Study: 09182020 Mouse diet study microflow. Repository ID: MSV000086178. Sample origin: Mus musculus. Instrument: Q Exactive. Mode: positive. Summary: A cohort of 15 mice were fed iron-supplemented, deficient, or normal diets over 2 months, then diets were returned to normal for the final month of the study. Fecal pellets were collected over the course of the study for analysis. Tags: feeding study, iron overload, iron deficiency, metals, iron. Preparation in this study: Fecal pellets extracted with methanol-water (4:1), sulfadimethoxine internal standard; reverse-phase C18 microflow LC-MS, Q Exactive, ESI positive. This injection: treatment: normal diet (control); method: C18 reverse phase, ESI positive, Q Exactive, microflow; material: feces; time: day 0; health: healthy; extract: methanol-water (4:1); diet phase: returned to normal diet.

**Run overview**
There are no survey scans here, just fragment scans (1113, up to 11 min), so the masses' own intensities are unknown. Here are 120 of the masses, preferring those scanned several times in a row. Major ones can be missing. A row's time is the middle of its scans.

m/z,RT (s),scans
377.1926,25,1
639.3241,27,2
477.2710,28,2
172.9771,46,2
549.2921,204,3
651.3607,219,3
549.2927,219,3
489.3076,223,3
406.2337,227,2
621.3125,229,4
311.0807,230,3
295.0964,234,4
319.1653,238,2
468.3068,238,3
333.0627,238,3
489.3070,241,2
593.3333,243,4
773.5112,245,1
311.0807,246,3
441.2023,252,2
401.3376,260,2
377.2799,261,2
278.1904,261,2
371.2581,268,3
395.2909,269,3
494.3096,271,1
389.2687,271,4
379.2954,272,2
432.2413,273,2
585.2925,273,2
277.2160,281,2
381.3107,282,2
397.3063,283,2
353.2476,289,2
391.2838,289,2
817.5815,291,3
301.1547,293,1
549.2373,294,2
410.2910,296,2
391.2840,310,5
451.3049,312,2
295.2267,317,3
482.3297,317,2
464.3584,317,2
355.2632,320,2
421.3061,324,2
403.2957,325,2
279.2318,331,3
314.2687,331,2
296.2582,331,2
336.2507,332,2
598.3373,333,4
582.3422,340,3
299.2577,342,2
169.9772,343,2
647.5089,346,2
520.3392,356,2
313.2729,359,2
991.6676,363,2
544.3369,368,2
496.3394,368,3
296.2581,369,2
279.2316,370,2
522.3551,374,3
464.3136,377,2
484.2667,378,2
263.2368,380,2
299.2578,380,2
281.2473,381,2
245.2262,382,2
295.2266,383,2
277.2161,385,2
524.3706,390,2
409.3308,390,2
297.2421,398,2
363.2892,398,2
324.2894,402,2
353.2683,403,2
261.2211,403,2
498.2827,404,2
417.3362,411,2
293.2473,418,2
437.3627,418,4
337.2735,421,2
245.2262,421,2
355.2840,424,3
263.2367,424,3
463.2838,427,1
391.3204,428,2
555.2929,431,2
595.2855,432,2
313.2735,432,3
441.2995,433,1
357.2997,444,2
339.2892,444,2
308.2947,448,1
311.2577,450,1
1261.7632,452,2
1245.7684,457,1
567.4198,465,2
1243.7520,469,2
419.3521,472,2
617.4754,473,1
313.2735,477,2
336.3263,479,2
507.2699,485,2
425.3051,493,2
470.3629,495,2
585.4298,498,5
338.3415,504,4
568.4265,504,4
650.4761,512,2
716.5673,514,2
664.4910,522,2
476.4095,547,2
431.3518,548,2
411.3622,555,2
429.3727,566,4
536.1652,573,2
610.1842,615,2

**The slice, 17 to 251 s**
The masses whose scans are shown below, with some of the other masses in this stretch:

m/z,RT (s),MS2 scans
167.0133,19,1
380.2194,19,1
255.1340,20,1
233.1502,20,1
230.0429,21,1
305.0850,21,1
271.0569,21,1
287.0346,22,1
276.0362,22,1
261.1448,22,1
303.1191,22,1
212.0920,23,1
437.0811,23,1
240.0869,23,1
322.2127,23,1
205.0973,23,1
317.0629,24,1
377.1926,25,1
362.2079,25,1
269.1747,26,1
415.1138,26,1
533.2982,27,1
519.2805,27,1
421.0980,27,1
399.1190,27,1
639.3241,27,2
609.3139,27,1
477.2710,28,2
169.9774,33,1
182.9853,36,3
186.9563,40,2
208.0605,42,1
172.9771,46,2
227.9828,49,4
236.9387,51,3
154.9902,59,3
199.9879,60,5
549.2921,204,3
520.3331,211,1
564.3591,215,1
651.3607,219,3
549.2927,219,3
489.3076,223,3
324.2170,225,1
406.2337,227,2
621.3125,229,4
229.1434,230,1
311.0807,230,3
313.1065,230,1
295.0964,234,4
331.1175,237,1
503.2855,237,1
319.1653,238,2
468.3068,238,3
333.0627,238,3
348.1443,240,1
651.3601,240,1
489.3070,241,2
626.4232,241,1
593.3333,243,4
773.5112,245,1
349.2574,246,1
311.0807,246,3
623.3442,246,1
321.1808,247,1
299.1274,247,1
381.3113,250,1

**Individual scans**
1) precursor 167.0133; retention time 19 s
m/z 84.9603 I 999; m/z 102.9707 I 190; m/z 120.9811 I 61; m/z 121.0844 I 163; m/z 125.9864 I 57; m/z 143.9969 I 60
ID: Likely inorganic or metal-containing ion.

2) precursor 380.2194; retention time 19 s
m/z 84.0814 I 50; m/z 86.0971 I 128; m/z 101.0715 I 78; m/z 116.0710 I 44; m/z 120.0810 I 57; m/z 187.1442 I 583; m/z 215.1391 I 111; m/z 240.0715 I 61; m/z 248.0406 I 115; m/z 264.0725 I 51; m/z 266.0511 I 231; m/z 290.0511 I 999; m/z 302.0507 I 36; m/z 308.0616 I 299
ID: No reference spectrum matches. No formula scored well. By mass alone: 120.0810 C8H10N+, 101.0715 C4H9N2O+, 86.0971 C5H12N+, 84.0814 C5H10N+.

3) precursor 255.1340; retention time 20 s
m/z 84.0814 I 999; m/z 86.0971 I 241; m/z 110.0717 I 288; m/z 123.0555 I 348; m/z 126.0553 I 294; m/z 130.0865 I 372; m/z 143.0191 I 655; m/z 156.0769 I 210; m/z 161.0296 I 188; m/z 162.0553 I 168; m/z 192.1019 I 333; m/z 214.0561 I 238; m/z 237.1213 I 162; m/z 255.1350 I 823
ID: Ion formula probably C12H19N2O4+.
Assigned peaks:
- 255.1350: C12H19N2O4+ precursor
- 192.1019: C11H14NO2+
- 162.0553: C9H8NO2+
- 130.0865: C6H12NO2+
- 126.0553: C6H8NO2+
- 123.0555: C6H7N2O+
- 86.0971: C5H12N+
- 84.0814: C5H10N+

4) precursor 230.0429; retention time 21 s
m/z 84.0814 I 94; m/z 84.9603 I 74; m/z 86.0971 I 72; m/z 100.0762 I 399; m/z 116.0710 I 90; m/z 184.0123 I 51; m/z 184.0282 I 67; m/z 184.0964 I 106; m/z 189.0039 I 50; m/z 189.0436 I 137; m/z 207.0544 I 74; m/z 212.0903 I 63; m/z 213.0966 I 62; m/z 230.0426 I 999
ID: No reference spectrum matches. No formula scored well. By mass alone: 116.0710 C5H10NO2+.

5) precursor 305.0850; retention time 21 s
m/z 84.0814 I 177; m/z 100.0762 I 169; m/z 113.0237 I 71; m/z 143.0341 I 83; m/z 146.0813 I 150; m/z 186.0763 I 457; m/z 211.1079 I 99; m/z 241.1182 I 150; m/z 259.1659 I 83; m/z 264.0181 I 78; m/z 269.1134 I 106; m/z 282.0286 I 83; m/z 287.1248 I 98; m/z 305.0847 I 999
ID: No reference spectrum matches. No formula scored well. By mass alone: 146.0813 C6H12NO3+, 143.0341 C6H7O4+, 113.0237 C5H5O3+, 100.0762 C5H10NO+, 84.0814 C5H10N+. Possible markers: 84.0814 (lysine or pipecolate immonium).

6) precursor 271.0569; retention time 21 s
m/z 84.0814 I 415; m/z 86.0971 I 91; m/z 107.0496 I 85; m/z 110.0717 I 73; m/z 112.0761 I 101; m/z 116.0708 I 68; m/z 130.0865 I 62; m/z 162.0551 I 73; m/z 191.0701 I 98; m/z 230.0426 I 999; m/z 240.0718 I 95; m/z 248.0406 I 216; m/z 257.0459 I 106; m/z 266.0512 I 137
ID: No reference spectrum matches. No formula scored well. By mass alone: 112.0761 C6H10NO+, 107.0496 C7H7O+.

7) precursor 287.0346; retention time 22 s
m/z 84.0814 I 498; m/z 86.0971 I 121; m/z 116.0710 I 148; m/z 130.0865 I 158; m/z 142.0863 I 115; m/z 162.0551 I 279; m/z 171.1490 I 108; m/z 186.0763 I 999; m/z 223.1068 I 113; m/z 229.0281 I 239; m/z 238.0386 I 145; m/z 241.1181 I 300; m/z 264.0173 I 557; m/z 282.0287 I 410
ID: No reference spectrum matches. No formula scored well. By mass alone: 84.0814 C5H10N+. Possible markers: 84.0814 (lysine or pipecolate immonium).

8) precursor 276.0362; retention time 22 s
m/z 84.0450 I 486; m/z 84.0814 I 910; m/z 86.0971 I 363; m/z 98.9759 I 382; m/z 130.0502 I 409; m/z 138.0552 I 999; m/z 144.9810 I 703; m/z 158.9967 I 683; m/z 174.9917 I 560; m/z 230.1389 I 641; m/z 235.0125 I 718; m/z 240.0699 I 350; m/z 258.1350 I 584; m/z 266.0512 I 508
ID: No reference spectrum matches. No formula scored well. By mass alone: 130.0502 C5H8NO3+, 84.0450 C4H6NO+. Possible markers: 84.0450 (glutamate or glutamine fragment).

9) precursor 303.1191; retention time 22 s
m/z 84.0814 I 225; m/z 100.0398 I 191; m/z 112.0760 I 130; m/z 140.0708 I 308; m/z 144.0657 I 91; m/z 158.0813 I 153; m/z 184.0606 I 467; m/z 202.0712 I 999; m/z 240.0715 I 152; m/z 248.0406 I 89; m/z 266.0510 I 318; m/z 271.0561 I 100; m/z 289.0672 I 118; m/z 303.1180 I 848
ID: C12H19N2O7+; most likely C12H18N2O7 as [M+H]+. No structure assigned.
Possible structures (probability):
- 3''-deamino-3''-oxonicotianamine, O=C(O)C(=O)CCNC(CCN1CCC1C(=O)O)C(=O)O as [M+H]+ 0.38
- Mugineic acid, O=C(O)C(O)CCNC(C(=O)O)C(O)CN1CCC1C(=O)O as [M+H-H2O]+ 0.10
- none of these 0.52
Assigned peaks:
- 303.1180: C12H19N2O7+ precursor
- 202.0712: C8H12NO5+
- 184.0606: C8H10NO4+
- 158.0813: C7H12NO3+
- 144.0657: C6H10NO3+
- 140.0708: C7H10NO2+
- 112.0760: C6H10NO+
- 100.0398: C4H6NO2+
- 84.0814: C5H10N+

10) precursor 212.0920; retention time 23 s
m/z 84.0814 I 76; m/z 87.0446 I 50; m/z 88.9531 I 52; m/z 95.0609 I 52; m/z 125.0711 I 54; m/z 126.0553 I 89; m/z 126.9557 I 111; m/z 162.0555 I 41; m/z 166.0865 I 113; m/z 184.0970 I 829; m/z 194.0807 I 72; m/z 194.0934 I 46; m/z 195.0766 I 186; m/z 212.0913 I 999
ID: Ion formula probably C10H14NO4+.
Assigned peaks:
- 212.0913: C10H14NO4+ precursor
- 194.0807: C10H12NO3+
- 184.0970: C9H14NO3+
- 166.0865: C9H12NO2+
- 162.0555: C9H8NO2+
- 126.0553: C6H8NO2+
- 87.0446: C4H7O2+
- 84.0814: C5H10N+

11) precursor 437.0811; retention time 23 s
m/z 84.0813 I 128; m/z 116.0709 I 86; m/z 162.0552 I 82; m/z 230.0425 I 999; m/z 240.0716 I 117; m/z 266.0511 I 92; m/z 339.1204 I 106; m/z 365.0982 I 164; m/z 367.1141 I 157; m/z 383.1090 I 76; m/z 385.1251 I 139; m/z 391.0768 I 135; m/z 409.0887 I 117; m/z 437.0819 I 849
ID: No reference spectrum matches. No formula scored well. Neutral losses: CH2O2 to 391.0768. By mass alone: 116.0709 C5H10NO2+, 84.0813 C5H10N+.

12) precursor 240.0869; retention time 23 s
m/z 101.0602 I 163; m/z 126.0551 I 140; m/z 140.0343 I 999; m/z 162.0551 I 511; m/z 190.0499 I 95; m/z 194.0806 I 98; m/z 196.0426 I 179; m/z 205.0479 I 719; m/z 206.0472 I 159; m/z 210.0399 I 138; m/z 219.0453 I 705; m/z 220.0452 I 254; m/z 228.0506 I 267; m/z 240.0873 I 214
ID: Likely calcium adduct ion: CaC6H17N4O2Na+.

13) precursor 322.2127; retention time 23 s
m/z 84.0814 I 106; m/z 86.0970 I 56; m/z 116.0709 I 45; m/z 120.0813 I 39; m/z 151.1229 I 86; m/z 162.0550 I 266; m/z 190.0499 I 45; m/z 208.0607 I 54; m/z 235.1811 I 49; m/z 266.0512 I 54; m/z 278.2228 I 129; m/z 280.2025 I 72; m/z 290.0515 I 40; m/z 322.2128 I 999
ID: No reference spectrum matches. Ranked ion formulas (unconfirmed): C17H28N3O3+, score 0.83. The first would be C17H27N3O3 as [M+H]+. If C17H28N3O3+: peaks explained: 280.2025 C15H26N3O2+, 278.2228 C16H28N3O+, 235.1811 C14H23N2O+, 162.0550 C9H8NO2+, 151.1229 C9H15N2+, 120.0813 C8H10N+, 116.0709 C5H10NO2+, 86.0970 C5H12N+, 84.0814 C5H10N+. Neutral losses: C2H2O to 280.2025, CO2 to 278.2228.

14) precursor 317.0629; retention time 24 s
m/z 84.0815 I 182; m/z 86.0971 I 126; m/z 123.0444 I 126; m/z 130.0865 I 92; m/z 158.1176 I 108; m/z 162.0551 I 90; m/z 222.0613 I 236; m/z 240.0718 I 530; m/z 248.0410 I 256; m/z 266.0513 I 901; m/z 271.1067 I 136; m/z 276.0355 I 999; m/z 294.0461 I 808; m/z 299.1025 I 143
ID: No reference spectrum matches. No formula scored well. By mass alone: 130.0865 C6H12NO2+, 123.0444 C7H7O2+, 86.0971 C5H12N+.

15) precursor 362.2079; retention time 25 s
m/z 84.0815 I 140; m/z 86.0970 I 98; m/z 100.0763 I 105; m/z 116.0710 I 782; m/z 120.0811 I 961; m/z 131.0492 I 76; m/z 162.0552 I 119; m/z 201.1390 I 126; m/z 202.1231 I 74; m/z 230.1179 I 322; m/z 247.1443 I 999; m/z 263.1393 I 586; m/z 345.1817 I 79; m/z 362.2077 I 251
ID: Tentatively Val-Phe-Pro, CC(C)C(N)C(=O)NC(Cc1ccccc1)C(=O)N1CCCC1C(=O)O or a related isomer (C19H27N3O4, [M+H]+).
Assigned peaks:
- 362.2077: C19H28N3O4+ precursor
- 345.1817: C19H25N2O4+
- 263.1393: C14H19N2O3+
- 247.1443: C14H19N2O2+
- 230.1179: C14H16NO2+
- 202.1231: C13H16NO+
- 201.1390: C13H17N2+
- 162.0552: C9H8NO2+
- 131.0492: C9H7O+
- 120.0811: C8H10N+
- 116.0710: C5H10NO2+
- 100.0763: C5H10NO+
- 86.0970: C5H12N+
- 84.0815: C5H10N+

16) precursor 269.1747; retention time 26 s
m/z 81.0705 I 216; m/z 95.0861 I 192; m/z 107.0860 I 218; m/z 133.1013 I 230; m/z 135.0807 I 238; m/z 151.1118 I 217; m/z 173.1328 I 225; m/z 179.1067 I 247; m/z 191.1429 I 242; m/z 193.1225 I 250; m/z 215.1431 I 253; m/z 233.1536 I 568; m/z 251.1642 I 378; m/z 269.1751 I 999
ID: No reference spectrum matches. No formula scored well. Neutral losses: H2O to 251.1642, 2 H2O to 233.1536, 3 H2O to 215.1431. By mass alone: 151.1118 C10H15O+, 135.0807 C9H11O+, 133.1013 C10H13+, 107.0860 C8H11+, 95.0861 C7H11+, 81.0705 C6H9+.

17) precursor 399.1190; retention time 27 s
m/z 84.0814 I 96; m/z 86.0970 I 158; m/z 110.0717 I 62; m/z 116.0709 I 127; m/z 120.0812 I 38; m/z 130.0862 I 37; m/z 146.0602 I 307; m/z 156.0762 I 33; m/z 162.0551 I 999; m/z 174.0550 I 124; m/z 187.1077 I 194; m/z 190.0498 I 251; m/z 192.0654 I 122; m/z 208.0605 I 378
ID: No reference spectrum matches. Ranked ion formulas (unconfirmed): C20H19N2O7+, score 0.16. By mass alone: 116.0709 C5H10NO2+, 110.0717 C5H8N3+, 86.0970 C5H12N+, 84.0814 C5H10N+. Possible markers: 86.0970 (leucine or isoleucine immonium).

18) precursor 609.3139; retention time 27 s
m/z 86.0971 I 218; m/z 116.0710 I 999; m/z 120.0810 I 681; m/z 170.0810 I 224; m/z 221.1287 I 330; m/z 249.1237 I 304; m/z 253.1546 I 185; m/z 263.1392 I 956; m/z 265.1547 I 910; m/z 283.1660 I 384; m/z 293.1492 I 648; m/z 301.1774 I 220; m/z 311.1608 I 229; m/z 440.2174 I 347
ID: C29H45N4O10+; most likely C29H44N4O10 as [M+H]+. No structure assigned.
Assigned peaks:
- 440.2174: C21H32N2O8+•
- 311.1608: C15H23N2O5+
- 301.1774: C14H25N2O5+
- 283.1660: C14H23N2O4+
- 265.1547: C14H21N2O3+
- 263.1392: C14H19N2O3+
- 253.1546: C13H21N2O3+
- 249.1237: C13H17N2O3+
- 221.1287: C12H17N2O2+
- 170.0810: C8H12NO3+
- 120.0810: C8H10N+
- 116.0710: C5H10NO2+
- 86.0971: C5H12N+

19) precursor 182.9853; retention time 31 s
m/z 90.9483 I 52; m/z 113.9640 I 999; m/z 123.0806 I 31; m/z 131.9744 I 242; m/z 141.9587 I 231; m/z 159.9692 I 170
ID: Likely inorganic or metal-containing ion.

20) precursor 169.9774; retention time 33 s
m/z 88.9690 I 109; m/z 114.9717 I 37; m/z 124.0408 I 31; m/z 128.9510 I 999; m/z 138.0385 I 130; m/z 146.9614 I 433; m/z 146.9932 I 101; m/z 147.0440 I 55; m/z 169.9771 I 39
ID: Likely inorganic or metal-containing ion.

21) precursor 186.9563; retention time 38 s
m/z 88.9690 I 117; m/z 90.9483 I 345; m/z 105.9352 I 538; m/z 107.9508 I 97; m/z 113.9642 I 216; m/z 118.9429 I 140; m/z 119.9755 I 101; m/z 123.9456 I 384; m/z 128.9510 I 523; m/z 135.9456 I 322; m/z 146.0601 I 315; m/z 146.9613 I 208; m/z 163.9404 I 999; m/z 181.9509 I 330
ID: Likely inorganic or metal-containing ion.

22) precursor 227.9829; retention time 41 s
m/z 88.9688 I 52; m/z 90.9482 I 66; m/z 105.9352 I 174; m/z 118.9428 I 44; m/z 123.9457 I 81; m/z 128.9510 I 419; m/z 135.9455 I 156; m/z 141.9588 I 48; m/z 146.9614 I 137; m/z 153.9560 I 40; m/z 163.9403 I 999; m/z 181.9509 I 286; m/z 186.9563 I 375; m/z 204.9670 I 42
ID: Likely inorganic or metal-containing ion.

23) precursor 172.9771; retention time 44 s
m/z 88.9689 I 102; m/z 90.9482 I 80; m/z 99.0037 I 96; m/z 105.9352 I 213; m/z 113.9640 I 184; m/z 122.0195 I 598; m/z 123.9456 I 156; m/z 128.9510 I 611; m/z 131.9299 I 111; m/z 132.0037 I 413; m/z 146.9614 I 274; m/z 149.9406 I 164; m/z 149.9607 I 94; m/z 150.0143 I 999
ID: Likely inorganic or metal-containing ion.

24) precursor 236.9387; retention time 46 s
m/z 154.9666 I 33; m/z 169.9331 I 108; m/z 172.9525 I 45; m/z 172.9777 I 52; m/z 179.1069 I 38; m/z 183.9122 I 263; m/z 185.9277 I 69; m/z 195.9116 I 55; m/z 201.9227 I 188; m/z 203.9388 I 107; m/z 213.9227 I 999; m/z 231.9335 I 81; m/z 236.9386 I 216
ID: Likely inorganic or metal-containing ion.

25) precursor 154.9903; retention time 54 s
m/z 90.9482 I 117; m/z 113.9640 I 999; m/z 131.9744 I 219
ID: Likely inorganic or metal-containing ion.

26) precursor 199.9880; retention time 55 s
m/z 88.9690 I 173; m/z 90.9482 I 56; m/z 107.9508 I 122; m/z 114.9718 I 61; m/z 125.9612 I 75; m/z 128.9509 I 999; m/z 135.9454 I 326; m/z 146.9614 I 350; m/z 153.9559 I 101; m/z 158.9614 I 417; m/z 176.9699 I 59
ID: Likely inorganic or metal-containing ion.

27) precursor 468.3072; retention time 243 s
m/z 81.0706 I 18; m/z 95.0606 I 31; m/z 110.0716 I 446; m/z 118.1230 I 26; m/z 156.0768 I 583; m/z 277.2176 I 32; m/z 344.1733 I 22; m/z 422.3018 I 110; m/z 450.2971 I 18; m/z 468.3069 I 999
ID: C24H42N3O6+; most likely C24H41N3O6 as [M+H]+. No structure assigned. Likely class: Carboxylic acids and derivatives.
Assigned peaks:
- 468.3069: C24H42N3O6+ precursor
- 422.3018: C23H40N3O4+
- 277.2176: C18H29O2+
- 156.0768: C6H10N3O2+
- 118.1230: C6H16NO+
- 110.0716: C5H8N3+
- 95.0606: C5H7N2+

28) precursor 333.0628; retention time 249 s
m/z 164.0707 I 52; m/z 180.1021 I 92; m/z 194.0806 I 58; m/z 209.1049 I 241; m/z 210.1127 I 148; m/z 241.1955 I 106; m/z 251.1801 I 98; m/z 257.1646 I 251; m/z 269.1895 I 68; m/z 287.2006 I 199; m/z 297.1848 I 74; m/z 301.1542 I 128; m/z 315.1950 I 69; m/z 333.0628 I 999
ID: Ion formula C12H14N4NaO4S+; adduct and structure open. This ion alone may not settle the call.

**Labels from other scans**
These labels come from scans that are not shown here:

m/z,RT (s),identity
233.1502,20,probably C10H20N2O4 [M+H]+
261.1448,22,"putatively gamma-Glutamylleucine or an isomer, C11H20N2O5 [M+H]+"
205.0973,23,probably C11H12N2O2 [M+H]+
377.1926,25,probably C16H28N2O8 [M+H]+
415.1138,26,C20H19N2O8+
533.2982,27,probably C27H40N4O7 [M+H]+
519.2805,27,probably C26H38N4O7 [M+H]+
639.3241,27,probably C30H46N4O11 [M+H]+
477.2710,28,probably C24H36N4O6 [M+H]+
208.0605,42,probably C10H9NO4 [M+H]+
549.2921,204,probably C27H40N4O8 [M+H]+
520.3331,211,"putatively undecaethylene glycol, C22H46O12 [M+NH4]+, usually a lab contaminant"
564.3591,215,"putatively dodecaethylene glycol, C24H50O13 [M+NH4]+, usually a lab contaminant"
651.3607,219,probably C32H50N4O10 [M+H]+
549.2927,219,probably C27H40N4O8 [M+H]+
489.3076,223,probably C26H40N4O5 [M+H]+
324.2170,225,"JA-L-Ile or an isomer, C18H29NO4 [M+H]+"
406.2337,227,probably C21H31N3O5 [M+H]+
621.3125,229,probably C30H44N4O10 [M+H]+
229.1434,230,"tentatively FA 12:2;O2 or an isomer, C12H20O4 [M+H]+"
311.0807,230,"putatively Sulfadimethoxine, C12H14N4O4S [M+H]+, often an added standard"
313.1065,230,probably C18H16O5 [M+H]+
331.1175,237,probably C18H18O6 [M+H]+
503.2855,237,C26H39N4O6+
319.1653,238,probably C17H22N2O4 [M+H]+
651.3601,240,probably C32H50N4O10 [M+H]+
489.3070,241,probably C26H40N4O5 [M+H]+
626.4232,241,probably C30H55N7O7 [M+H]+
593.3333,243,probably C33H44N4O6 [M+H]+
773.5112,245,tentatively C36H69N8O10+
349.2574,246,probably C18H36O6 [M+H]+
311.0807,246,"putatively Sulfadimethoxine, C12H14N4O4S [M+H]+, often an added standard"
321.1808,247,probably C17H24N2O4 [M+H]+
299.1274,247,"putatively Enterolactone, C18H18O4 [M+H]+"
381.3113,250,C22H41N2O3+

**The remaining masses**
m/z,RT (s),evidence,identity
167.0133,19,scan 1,probably an inorganic or metal-containing ion
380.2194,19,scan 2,not assigned
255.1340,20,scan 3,tentatively C12H19N2O4+
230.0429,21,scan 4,not assigned
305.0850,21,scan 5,not assigned
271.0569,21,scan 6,not assigned
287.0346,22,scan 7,not assigned
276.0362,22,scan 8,not assigned
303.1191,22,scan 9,probably C12H18N2O7 [M+H]+
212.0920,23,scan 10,tentatively C10H14NO4+
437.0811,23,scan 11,not assigned
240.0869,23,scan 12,probably a calcium adduct ion
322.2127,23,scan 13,not assigned
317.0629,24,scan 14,not assigned
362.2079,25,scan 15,"tentatively Val-Phe-Pro or an isomer, C19H27N3O4 [M+H]+"
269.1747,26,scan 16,not assigned
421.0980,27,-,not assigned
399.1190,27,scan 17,not assigned
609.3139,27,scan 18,probably C29H44N4O10 [M+H]+
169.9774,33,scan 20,probably an inorganic or metal-containing ion
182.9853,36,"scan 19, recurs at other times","probably an inorganic or metal-containing ion (perhaps background, or a peak's tail)"
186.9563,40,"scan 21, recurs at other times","probably an inorganic or metal-containing ion (perhaps background, or a peak's tail)"
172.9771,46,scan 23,probably an inorganic or metal-containing ion
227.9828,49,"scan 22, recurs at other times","probably an inorganic or metal-containing ion (perhaps background, or a peak's tail)"
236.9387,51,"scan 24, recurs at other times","probably an inorganic or metal-containing ion (perhaps background, or a peak's tail)"
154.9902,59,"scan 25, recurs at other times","probably an inorganic or metal-containing ion (perhaps background, or a peak's tail)"
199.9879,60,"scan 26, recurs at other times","probably an inorganic or metal-containing ion (perhaps background, or a peak's tail)"
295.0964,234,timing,probably [M+H-H2O]+ of the molecule that gives 313.1065 (C18H16O5)
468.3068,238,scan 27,probably C24H41N3O6 [M+H]+
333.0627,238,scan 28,probably C12H14N4NaO4S+
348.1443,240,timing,probably [M+NH4]+ of the molecule that gives 331.1175 (C18H18O6)
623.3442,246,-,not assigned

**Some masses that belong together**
- At 230 s, 2 masses probably come from one molecule, C18H16O5: 313.1065 [M+H]+ and 295.0964 [M+H-H2O]+.
- At 237 s, 2 masses probably come from one molecule, C18H18O6: 331.1175 [M+H]+ and 348.1443 [M+NH4]+.